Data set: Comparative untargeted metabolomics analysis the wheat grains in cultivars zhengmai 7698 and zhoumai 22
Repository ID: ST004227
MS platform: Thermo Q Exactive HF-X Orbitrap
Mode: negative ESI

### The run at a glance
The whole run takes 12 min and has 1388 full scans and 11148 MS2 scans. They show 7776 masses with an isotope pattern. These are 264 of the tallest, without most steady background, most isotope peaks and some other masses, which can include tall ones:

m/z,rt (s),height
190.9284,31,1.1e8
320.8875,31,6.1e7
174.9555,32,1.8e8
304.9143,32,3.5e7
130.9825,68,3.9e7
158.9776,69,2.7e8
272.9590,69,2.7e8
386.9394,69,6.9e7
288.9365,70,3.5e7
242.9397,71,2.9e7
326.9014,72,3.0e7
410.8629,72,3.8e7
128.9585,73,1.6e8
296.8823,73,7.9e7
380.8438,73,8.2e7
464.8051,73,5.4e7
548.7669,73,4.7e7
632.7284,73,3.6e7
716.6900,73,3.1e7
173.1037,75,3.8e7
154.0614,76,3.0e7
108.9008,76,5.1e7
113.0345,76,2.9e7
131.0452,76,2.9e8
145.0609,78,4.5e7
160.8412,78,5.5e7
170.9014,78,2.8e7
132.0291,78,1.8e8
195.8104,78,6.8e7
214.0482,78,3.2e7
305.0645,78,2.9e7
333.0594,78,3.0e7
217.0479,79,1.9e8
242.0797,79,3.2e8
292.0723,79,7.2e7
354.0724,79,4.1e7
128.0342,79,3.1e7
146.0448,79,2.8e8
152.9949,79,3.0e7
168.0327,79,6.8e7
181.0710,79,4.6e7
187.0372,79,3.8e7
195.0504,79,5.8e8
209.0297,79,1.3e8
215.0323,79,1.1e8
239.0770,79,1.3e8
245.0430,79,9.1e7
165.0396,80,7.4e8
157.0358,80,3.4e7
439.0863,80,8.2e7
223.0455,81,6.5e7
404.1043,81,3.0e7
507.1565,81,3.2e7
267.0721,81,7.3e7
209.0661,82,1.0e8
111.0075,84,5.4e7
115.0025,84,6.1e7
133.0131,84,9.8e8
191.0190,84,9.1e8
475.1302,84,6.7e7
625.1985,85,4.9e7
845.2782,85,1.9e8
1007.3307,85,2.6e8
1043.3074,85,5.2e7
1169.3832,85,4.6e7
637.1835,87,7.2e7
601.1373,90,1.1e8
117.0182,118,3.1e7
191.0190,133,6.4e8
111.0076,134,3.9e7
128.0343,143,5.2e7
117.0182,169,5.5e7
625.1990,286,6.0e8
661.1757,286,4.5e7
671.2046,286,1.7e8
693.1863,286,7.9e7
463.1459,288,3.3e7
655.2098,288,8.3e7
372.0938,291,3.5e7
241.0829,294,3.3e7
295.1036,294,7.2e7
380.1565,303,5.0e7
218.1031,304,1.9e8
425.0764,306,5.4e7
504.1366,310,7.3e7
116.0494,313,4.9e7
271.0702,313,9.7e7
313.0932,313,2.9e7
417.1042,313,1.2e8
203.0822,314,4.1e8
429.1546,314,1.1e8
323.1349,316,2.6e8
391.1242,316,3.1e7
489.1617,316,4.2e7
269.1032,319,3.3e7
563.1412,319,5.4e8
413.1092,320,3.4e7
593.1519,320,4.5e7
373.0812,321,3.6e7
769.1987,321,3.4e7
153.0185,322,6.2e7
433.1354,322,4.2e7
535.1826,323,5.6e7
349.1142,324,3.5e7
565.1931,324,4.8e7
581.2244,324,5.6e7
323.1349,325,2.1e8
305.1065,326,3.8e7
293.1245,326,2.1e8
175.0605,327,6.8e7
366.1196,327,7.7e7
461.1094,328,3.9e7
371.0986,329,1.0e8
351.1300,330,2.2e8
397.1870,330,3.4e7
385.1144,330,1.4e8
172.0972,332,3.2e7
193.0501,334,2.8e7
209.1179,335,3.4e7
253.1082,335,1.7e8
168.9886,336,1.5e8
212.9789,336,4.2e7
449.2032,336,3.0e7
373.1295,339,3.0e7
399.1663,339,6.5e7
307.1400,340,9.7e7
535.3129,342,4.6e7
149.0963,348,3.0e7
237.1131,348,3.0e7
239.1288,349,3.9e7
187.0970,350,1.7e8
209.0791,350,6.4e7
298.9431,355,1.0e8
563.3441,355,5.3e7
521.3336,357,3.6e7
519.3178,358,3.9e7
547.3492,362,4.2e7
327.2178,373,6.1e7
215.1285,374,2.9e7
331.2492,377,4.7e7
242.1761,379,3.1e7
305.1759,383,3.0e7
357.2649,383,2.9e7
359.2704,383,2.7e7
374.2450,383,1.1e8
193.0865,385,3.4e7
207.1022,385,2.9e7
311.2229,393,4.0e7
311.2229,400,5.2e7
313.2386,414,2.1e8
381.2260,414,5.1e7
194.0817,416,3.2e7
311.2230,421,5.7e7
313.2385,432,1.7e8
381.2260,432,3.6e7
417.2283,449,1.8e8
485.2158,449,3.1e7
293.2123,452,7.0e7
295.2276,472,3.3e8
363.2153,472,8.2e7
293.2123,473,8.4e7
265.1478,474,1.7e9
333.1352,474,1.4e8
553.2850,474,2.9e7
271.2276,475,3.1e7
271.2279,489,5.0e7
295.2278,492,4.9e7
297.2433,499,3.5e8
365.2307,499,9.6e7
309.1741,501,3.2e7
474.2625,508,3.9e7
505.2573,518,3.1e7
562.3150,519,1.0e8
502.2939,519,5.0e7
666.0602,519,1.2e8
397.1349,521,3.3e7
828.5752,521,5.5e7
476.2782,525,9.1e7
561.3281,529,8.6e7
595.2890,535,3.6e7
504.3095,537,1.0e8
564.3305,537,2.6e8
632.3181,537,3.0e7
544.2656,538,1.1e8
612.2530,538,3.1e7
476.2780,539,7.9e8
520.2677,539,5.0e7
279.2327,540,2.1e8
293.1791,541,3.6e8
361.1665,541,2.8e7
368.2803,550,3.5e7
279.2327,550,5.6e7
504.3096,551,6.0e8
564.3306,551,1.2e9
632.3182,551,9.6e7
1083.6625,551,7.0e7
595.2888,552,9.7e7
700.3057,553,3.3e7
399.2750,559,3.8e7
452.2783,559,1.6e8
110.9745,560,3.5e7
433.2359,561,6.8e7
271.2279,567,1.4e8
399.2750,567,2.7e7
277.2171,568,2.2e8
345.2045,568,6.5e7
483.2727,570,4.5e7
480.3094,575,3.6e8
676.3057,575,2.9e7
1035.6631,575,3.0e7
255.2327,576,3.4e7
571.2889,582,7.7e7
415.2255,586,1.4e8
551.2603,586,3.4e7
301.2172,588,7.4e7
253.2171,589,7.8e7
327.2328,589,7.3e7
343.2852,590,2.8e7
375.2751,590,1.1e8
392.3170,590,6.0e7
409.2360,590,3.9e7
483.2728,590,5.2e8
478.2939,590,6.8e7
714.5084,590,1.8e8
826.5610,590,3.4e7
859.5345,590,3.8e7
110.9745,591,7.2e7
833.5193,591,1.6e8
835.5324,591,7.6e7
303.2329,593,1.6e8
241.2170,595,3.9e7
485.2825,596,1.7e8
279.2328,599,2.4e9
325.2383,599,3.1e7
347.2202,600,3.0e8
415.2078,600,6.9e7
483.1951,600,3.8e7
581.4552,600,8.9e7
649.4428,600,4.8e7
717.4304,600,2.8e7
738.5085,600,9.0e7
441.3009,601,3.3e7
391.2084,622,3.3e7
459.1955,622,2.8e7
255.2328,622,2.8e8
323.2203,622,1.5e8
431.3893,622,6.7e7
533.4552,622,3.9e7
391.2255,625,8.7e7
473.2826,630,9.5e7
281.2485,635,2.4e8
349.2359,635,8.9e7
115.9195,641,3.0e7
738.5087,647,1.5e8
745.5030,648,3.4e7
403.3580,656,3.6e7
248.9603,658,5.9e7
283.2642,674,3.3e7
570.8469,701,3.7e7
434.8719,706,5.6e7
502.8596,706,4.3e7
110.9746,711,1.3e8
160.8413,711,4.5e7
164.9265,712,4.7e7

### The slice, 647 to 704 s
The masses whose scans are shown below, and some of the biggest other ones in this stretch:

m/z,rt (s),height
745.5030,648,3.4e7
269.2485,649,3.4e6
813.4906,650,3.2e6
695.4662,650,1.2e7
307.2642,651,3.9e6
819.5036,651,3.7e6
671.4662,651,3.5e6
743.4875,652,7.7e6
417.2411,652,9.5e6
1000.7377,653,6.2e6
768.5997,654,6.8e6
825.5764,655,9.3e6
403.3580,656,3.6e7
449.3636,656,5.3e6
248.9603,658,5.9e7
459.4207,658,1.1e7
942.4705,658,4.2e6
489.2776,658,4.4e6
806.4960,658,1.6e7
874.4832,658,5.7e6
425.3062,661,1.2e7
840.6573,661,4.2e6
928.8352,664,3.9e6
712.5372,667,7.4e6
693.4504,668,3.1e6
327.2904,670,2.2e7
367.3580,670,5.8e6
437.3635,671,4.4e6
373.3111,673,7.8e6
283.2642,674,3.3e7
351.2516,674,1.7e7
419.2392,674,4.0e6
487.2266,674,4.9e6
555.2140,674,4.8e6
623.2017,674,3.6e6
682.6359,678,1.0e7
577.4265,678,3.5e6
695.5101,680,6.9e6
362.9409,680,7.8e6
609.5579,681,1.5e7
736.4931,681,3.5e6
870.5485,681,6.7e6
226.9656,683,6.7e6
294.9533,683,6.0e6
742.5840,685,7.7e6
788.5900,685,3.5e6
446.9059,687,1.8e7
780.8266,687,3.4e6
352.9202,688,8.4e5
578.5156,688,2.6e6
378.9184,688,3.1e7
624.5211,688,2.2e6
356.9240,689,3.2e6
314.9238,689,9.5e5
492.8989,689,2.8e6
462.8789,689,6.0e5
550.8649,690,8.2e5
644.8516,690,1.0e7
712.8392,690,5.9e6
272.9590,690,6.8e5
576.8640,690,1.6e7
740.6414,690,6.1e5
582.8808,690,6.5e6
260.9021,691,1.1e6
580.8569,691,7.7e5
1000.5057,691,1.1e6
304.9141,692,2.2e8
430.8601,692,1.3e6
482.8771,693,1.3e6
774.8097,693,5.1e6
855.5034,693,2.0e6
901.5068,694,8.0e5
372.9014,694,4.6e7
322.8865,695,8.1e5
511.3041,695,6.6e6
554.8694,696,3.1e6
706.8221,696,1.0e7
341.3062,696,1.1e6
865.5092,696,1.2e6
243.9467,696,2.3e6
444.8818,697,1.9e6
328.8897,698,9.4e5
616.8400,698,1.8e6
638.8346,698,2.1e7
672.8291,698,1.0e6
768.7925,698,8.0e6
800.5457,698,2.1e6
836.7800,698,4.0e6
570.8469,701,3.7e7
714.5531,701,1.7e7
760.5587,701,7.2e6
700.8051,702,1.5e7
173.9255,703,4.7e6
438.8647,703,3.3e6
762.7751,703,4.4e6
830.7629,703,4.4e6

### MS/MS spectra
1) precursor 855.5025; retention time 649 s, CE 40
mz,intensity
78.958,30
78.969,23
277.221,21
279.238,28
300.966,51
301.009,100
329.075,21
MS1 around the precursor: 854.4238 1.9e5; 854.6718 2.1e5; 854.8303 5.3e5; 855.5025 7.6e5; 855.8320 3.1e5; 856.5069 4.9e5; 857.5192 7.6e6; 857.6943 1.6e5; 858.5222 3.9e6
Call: A weak lead: PI 34:2, C43H79O13P, [M+Na-2H]-. This ion alone may not settle the call. The spectrum may be mixed.

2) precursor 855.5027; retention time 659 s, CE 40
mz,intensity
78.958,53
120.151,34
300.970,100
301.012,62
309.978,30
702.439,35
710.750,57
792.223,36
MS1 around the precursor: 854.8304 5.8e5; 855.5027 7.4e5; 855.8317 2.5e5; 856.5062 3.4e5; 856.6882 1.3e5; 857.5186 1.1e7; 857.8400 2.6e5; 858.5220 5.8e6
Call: Tentative composition C45H76O13P-. This scan alone may not settle the call. Much of the strong signal is not assigned to this ion. The spectrum may be mixed.

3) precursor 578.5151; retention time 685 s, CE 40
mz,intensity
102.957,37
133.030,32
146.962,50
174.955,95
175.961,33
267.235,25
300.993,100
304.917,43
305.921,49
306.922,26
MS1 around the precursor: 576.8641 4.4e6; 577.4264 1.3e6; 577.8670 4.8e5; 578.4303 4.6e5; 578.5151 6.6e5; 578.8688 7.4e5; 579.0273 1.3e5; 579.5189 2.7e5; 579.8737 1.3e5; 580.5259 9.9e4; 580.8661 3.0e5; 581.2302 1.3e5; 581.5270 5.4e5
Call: Tentative composition C36H68NO4-. This ion alone may not settle the call. Much of the strong signal is not assigned to this ion. The spectrum may be mixed.

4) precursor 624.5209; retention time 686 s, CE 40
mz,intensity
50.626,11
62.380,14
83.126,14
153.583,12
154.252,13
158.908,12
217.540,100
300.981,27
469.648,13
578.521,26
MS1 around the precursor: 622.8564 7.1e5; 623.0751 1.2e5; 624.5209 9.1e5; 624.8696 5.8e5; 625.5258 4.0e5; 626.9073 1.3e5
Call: Tentative composition C37H70NO6-. Much of the strong signal is not assigned to this ion.

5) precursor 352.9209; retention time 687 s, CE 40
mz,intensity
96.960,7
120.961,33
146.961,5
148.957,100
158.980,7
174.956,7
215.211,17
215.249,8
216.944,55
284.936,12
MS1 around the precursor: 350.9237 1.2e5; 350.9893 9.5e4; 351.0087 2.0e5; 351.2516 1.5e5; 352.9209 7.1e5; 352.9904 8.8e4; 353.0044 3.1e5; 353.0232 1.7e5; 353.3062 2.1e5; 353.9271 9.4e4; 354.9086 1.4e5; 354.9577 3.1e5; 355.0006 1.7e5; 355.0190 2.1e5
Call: Reads as inorganic or metal-containing ion. The spectrum may be mixed.

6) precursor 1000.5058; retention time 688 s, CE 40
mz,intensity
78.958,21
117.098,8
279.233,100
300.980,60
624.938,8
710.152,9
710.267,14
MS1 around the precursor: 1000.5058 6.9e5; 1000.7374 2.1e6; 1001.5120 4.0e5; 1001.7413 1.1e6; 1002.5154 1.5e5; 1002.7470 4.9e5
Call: Tentative composition C48H80N3O15P2-. The spectrum may be mixed.

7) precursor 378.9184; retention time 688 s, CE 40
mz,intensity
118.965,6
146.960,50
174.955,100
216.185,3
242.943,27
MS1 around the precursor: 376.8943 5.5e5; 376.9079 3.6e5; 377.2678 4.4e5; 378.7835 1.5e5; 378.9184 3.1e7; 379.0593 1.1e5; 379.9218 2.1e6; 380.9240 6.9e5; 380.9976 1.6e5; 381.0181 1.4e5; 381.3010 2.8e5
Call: Reads as inorganic or metal-containing ion.

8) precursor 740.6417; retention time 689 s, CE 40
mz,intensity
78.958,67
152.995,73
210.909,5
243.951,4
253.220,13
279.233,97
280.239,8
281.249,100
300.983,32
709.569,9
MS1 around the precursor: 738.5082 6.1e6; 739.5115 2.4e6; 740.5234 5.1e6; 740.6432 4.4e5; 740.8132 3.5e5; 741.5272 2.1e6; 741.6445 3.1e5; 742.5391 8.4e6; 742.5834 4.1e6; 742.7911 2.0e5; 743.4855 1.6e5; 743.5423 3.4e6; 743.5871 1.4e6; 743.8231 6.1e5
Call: Tentative composition C44H86NO7-. The spectrum may be mixed.

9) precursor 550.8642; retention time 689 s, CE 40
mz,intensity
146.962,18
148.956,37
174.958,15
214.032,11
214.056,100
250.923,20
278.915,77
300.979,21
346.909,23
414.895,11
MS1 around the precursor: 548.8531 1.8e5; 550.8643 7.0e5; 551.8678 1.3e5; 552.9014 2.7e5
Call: Reads as inorganic or metal-containing ion.

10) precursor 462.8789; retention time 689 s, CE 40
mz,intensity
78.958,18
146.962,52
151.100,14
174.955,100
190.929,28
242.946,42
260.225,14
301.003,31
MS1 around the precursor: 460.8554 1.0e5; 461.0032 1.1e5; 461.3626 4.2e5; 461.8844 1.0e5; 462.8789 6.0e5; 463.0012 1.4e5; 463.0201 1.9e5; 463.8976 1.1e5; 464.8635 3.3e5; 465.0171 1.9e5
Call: Reads as inorganic or metal-containing ion.

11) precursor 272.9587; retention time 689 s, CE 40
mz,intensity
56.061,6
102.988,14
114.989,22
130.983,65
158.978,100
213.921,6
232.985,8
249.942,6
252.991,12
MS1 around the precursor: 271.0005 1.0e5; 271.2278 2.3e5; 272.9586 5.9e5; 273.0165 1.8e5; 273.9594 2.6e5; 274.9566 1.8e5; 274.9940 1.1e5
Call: Reads as inorganic or metal-containing ion.

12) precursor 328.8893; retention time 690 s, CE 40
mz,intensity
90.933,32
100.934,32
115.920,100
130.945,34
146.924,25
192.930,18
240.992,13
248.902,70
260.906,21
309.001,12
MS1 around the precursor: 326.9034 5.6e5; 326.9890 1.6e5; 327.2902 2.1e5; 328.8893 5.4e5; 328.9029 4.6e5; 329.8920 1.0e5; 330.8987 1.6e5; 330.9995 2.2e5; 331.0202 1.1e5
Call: Reads as inorganic or metal-containing ion.

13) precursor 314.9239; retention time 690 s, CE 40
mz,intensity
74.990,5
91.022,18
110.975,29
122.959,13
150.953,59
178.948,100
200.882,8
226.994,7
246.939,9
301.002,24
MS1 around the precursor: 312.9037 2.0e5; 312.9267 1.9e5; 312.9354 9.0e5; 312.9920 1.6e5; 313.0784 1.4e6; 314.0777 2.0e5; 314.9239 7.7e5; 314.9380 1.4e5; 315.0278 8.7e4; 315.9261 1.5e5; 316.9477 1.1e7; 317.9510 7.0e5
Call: Reads as inorganic or metal-containing ion.

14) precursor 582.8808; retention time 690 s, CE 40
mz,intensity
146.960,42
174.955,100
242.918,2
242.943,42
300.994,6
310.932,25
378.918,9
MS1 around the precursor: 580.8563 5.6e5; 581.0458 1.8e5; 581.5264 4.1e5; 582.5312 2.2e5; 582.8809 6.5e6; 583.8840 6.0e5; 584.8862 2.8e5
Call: Reads as inorganic or metal-containing ion.

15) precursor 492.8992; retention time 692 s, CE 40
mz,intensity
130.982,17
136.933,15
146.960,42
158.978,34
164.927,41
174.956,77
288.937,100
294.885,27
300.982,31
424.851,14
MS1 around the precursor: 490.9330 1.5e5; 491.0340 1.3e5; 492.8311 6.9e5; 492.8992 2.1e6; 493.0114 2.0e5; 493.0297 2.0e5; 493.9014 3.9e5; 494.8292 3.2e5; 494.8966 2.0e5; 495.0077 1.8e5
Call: Reads as inorganic or metal-containing ion.

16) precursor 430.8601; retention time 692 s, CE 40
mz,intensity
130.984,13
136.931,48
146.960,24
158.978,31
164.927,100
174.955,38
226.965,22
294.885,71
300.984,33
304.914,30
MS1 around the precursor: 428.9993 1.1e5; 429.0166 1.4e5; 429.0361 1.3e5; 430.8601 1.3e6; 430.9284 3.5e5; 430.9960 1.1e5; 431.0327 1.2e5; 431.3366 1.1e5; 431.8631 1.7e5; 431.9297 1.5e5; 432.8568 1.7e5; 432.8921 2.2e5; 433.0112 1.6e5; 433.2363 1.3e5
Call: Reads as inorganic or metal-containing ion.

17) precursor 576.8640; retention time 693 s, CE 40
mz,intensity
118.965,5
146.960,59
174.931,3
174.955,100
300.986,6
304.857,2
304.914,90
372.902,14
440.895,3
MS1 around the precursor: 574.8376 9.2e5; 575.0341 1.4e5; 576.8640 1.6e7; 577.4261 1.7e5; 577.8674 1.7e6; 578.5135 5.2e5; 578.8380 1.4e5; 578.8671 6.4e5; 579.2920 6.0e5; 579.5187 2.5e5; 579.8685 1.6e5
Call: Reads as inorganic or metal-containing ion.

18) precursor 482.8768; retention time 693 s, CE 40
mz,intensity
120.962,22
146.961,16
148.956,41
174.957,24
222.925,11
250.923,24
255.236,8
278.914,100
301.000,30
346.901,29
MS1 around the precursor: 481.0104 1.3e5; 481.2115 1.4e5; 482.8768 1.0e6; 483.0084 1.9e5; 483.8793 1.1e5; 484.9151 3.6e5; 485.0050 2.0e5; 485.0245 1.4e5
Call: Reads as inorganic or metal-containing ion.

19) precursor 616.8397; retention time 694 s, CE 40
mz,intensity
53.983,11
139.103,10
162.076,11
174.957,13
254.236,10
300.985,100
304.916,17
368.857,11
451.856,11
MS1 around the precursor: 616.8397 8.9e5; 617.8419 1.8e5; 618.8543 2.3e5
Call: Reads as inorganic or metal-containing ion.

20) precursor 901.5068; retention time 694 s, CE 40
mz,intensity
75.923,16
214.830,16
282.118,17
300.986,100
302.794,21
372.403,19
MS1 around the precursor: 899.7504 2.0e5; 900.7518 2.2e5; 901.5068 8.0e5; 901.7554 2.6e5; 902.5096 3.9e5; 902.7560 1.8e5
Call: Tentative composition C46H78O15P-. This ion alone may not settle the call.

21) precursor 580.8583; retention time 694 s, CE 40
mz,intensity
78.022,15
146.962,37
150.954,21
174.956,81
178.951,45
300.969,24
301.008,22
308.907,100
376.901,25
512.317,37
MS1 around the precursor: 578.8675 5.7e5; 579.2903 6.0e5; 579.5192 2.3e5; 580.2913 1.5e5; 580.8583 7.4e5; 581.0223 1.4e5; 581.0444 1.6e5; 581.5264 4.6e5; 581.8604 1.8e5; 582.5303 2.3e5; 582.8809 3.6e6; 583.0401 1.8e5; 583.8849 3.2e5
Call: Reads as inorganic or metal-containing ion. The spectrum may be mixed.

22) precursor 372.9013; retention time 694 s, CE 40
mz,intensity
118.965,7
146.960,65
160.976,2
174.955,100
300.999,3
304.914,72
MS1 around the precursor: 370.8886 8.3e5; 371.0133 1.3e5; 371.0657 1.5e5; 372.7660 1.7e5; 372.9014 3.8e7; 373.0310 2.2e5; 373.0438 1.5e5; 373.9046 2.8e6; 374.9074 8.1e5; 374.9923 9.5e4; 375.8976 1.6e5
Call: Reads as inorganic or metal-containing ion.

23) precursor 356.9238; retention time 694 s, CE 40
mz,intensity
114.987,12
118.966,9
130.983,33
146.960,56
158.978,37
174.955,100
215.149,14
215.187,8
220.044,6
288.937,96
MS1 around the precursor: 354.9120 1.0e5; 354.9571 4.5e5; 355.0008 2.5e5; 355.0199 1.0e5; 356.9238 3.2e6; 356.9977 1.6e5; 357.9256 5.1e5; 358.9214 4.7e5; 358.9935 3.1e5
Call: Reads as inorganic or metal-containing ion.

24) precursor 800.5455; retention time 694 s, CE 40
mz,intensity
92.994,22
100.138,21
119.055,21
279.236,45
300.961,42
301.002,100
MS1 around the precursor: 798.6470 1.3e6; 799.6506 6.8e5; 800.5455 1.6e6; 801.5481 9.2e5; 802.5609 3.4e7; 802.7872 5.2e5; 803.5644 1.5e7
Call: Composition C43H79NO10P-; not identified further. This scan alone may not settle the call.

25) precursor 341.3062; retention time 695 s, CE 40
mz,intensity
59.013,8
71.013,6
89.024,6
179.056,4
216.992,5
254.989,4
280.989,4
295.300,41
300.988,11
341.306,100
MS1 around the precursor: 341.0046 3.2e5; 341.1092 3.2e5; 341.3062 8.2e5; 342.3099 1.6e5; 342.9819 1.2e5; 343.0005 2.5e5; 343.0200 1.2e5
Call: No confident formula. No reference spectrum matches.

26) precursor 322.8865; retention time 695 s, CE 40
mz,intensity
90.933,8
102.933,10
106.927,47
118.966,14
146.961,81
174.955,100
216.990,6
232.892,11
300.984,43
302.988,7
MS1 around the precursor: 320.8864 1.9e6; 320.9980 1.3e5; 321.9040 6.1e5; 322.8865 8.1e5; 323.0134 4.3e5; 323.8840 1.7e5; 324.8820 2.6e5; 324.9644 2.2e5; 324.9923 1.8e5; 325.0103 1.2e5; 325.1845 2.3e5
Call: Reads as inorganic or metal-containing ion.

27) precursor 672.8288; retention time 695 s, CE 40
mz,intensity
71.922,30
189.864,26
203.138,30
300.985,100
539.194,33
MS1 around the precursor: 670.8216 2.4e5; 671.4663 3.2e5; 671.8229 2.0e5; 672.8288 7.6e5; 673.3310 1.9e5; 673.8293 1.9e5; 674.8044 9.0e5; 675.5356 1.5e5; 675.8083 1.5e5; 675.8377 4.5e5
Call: Reads as inorganic or metal-containing ion.

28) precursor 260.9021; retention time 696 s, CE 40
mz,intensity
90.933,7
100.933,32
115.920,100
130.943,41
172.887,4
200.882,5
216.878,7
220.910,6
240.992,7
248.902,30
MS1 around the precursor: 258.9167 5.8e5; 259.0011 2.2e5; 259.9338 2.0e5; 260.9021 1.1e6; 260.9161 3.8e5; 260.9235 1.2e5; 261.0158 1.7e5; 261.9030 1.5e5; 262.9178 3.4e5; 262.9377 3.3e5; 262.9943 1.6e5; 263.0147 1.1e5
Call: Reads as inorganic or metal-containing ion.

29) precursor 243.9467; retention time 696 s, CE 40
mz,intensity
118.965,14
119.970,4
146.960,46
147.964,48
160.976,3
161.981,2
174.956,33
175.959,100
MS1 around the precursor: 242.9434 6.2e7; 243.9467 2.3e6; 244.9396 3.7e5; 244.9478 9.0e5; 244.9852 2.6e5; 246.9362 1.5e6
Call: Reads as inorganic or metal-containing ion.

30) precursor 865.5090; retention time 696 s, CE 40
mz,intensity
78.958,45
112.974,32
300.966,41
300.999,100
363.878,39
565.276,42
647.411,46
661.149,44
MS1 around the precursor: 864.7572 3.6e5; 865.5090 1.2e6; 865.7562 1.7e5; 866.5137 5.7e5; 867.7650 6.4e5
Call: Assigned product ions: 647.411 C30H64O12P-, 565.276 C26H46O11P-, 78.958 O3P-. Tentative composition C43H78O15P-.

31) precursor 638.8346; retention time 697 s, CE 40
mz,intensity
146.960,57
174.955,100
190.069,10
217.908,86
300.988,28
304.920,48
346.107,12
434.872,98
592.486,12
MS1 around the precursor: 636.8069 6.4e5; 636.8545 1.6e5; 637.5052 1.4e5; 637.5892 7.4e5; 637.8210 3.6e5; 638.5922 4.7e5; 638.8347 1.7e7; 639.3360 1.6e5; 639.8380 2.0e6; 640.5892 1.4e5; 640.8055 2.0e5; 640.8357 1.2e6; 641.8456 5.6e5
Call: Reads as inorganic or metal-containing ion.

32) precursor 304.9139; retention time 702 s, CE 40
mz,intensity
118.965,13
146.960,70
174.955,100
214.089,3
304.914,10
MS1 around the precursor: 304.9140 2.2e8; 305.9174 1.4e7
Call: Reads as inorganic or metal-containing ion.

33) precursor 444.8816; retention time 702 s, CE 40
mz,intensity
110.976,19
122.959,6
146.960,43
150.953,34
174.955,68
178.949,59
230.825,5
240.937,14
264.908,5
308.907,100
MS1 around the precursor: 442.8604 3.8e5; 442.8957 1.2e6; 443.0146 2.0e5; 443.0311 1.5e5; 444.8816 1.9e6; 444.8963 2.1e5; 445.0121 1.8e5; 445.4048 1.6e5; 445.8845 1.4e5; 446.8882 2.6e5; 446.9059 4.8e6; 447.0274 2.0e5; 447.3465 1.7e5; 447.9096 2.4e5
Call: Reads as inorganic or metal-containing ion.

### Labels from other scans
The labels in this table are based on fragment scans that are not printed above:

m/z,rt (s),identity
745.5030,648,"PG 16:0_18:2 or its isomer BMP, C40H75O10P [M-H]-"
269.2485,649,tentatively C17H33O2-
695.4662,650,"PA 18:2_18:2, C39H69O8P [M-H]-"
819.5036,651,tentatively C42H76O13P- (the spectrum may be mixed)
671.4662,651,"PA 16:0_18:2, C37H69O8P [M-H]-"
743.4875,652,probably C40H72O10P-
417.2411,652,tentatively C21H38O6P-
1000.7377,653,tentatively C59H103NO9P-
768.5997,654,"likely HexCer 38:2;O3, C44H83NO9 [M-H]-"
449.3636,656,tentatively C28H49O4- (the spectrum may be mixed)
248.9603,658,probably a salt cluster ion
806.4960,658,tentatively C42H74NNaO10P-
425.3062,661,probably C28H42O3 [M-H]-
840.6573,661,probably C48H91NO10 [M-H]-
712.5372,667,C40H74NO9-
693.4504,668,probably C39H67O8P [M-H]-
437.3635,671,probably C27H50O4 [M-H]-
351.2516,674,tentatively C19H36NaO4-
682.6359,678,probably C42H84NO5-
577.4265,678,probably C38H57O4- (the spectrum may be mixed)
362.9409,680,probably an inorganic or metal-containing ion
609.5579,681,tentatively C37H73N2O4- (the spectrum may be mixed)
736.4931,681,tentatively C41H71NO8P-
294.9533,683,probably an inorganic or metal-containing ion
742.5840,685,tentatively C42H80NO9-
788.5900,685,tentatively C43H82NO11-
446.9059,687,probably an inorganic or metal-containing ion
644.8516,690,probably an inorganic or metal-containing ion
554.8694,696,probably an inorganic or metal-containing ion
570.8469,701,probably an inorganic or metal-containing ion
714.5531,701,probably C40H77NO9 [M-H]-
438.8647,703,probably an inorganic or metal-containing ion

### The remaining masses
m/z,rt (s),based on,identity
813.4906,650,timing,probably [M-H+HCOONa]- of the molecule that gives 745.5030 (PG 16:0_18:2 or its isomer BMP)
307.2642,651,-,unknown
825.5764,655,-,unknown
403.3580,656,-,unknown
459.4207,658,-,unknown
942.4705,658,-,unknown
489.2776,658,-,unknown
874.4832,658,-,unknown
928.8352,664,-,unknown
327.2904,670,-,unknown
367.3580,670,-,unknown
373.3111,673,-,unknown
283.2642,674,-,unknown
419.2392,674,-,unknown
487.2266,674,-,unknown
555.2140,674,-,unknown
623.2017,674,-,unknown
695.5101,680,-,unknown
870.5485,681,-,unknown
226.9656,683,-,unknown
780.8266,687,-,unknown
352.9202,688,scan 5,probably an inorganic or metal-containing ion
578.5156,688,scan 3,tentatively C36H68NO4- (the spectrum may be mixed)
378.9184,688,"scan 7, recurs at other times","probably an inorganic or metal-containing ion (perhaps background, or a peak's tail)"
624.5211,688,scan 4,tentatively C37H70NO6- (the spectrum may be mixed)
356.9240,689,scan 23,probably an inorganic or metal-containing ion
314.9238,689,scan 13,probably an inorganic or metal-containing ion
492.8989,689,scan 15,probably an inorganic or metal-containing ion
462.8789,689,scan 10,probably an inorganic or metal-containing ion
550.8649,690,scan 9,probably an inorganic or metal-containing ion
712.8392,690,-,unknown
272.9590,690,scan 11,probably an inorganic or metal-containing ion
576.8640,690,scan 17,probably an inorganic or metal-containing ion
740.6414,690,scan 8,tentatively C44H86NO7- (the spectrum may be mixed)
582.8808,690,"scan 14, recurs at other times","probably an inorganic or metal-containing ion (perhaps background, or a peak's tail)"
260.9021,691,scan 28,probably an inorganic or metal-containing ion
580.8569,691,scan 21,probably an inorganic or metal-containing ion
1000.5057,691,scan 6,tentatively C48H80N3O15P2- (the spectrum may be mixed)
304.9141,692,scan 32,probably an inorganic or metal-containing ion
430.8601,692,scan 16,probably an inorganic or metal-containing ion
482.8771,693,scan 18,probably an inorganic or metal-containing ion
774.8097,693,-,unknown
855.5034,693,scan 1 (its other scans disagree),"tentatively PI 34:2, C43H79O13P [M+Na-2H]- (the spectrum may be mixed)"
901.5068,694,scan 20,tentatively C46H78O15P-
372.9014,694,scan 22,probably an inorganic or metal-containing ion
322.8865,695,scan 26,probably an inorganic or metal-containing ion
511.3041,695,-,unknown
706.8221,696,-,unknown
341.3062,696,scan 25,unknown
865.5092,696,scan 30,tentatively C43H78O15P-
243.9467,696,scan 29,probably an inorganic or metal-containing ion
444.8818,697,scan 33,probably an inorganic or metal-containing ion
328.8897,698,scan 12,probably an inorganic or metal-containing ion
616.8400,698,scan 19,probably an inorganic or metal-containing ion
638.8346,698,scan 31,probably an inorganic or metal-containing ion
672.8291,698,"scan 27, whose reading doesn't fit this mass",unknown
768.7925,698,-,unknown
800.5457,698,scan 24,probably C43H79NO10P-
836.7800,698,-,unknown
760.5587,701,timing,probably [M+HCOO]- of the molecule that gives 714.5531 (C40H77NO9)
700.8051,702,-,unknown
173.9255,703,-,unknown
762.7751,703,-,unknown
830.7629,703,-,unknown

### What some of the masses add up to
- At 648 s, 2 masses probably come from one molecule, PG 16:0_18:2 or its isomer BMP (C40H75O10P): 745.5030 [M-H]- and 813.4906 [M-H+HCOONa]-.
- At 701 s, 2 masses probably come from one molecule, C40H77NO9: 714.5531 [M-H]- and 760.5587 [M+HCOO]-.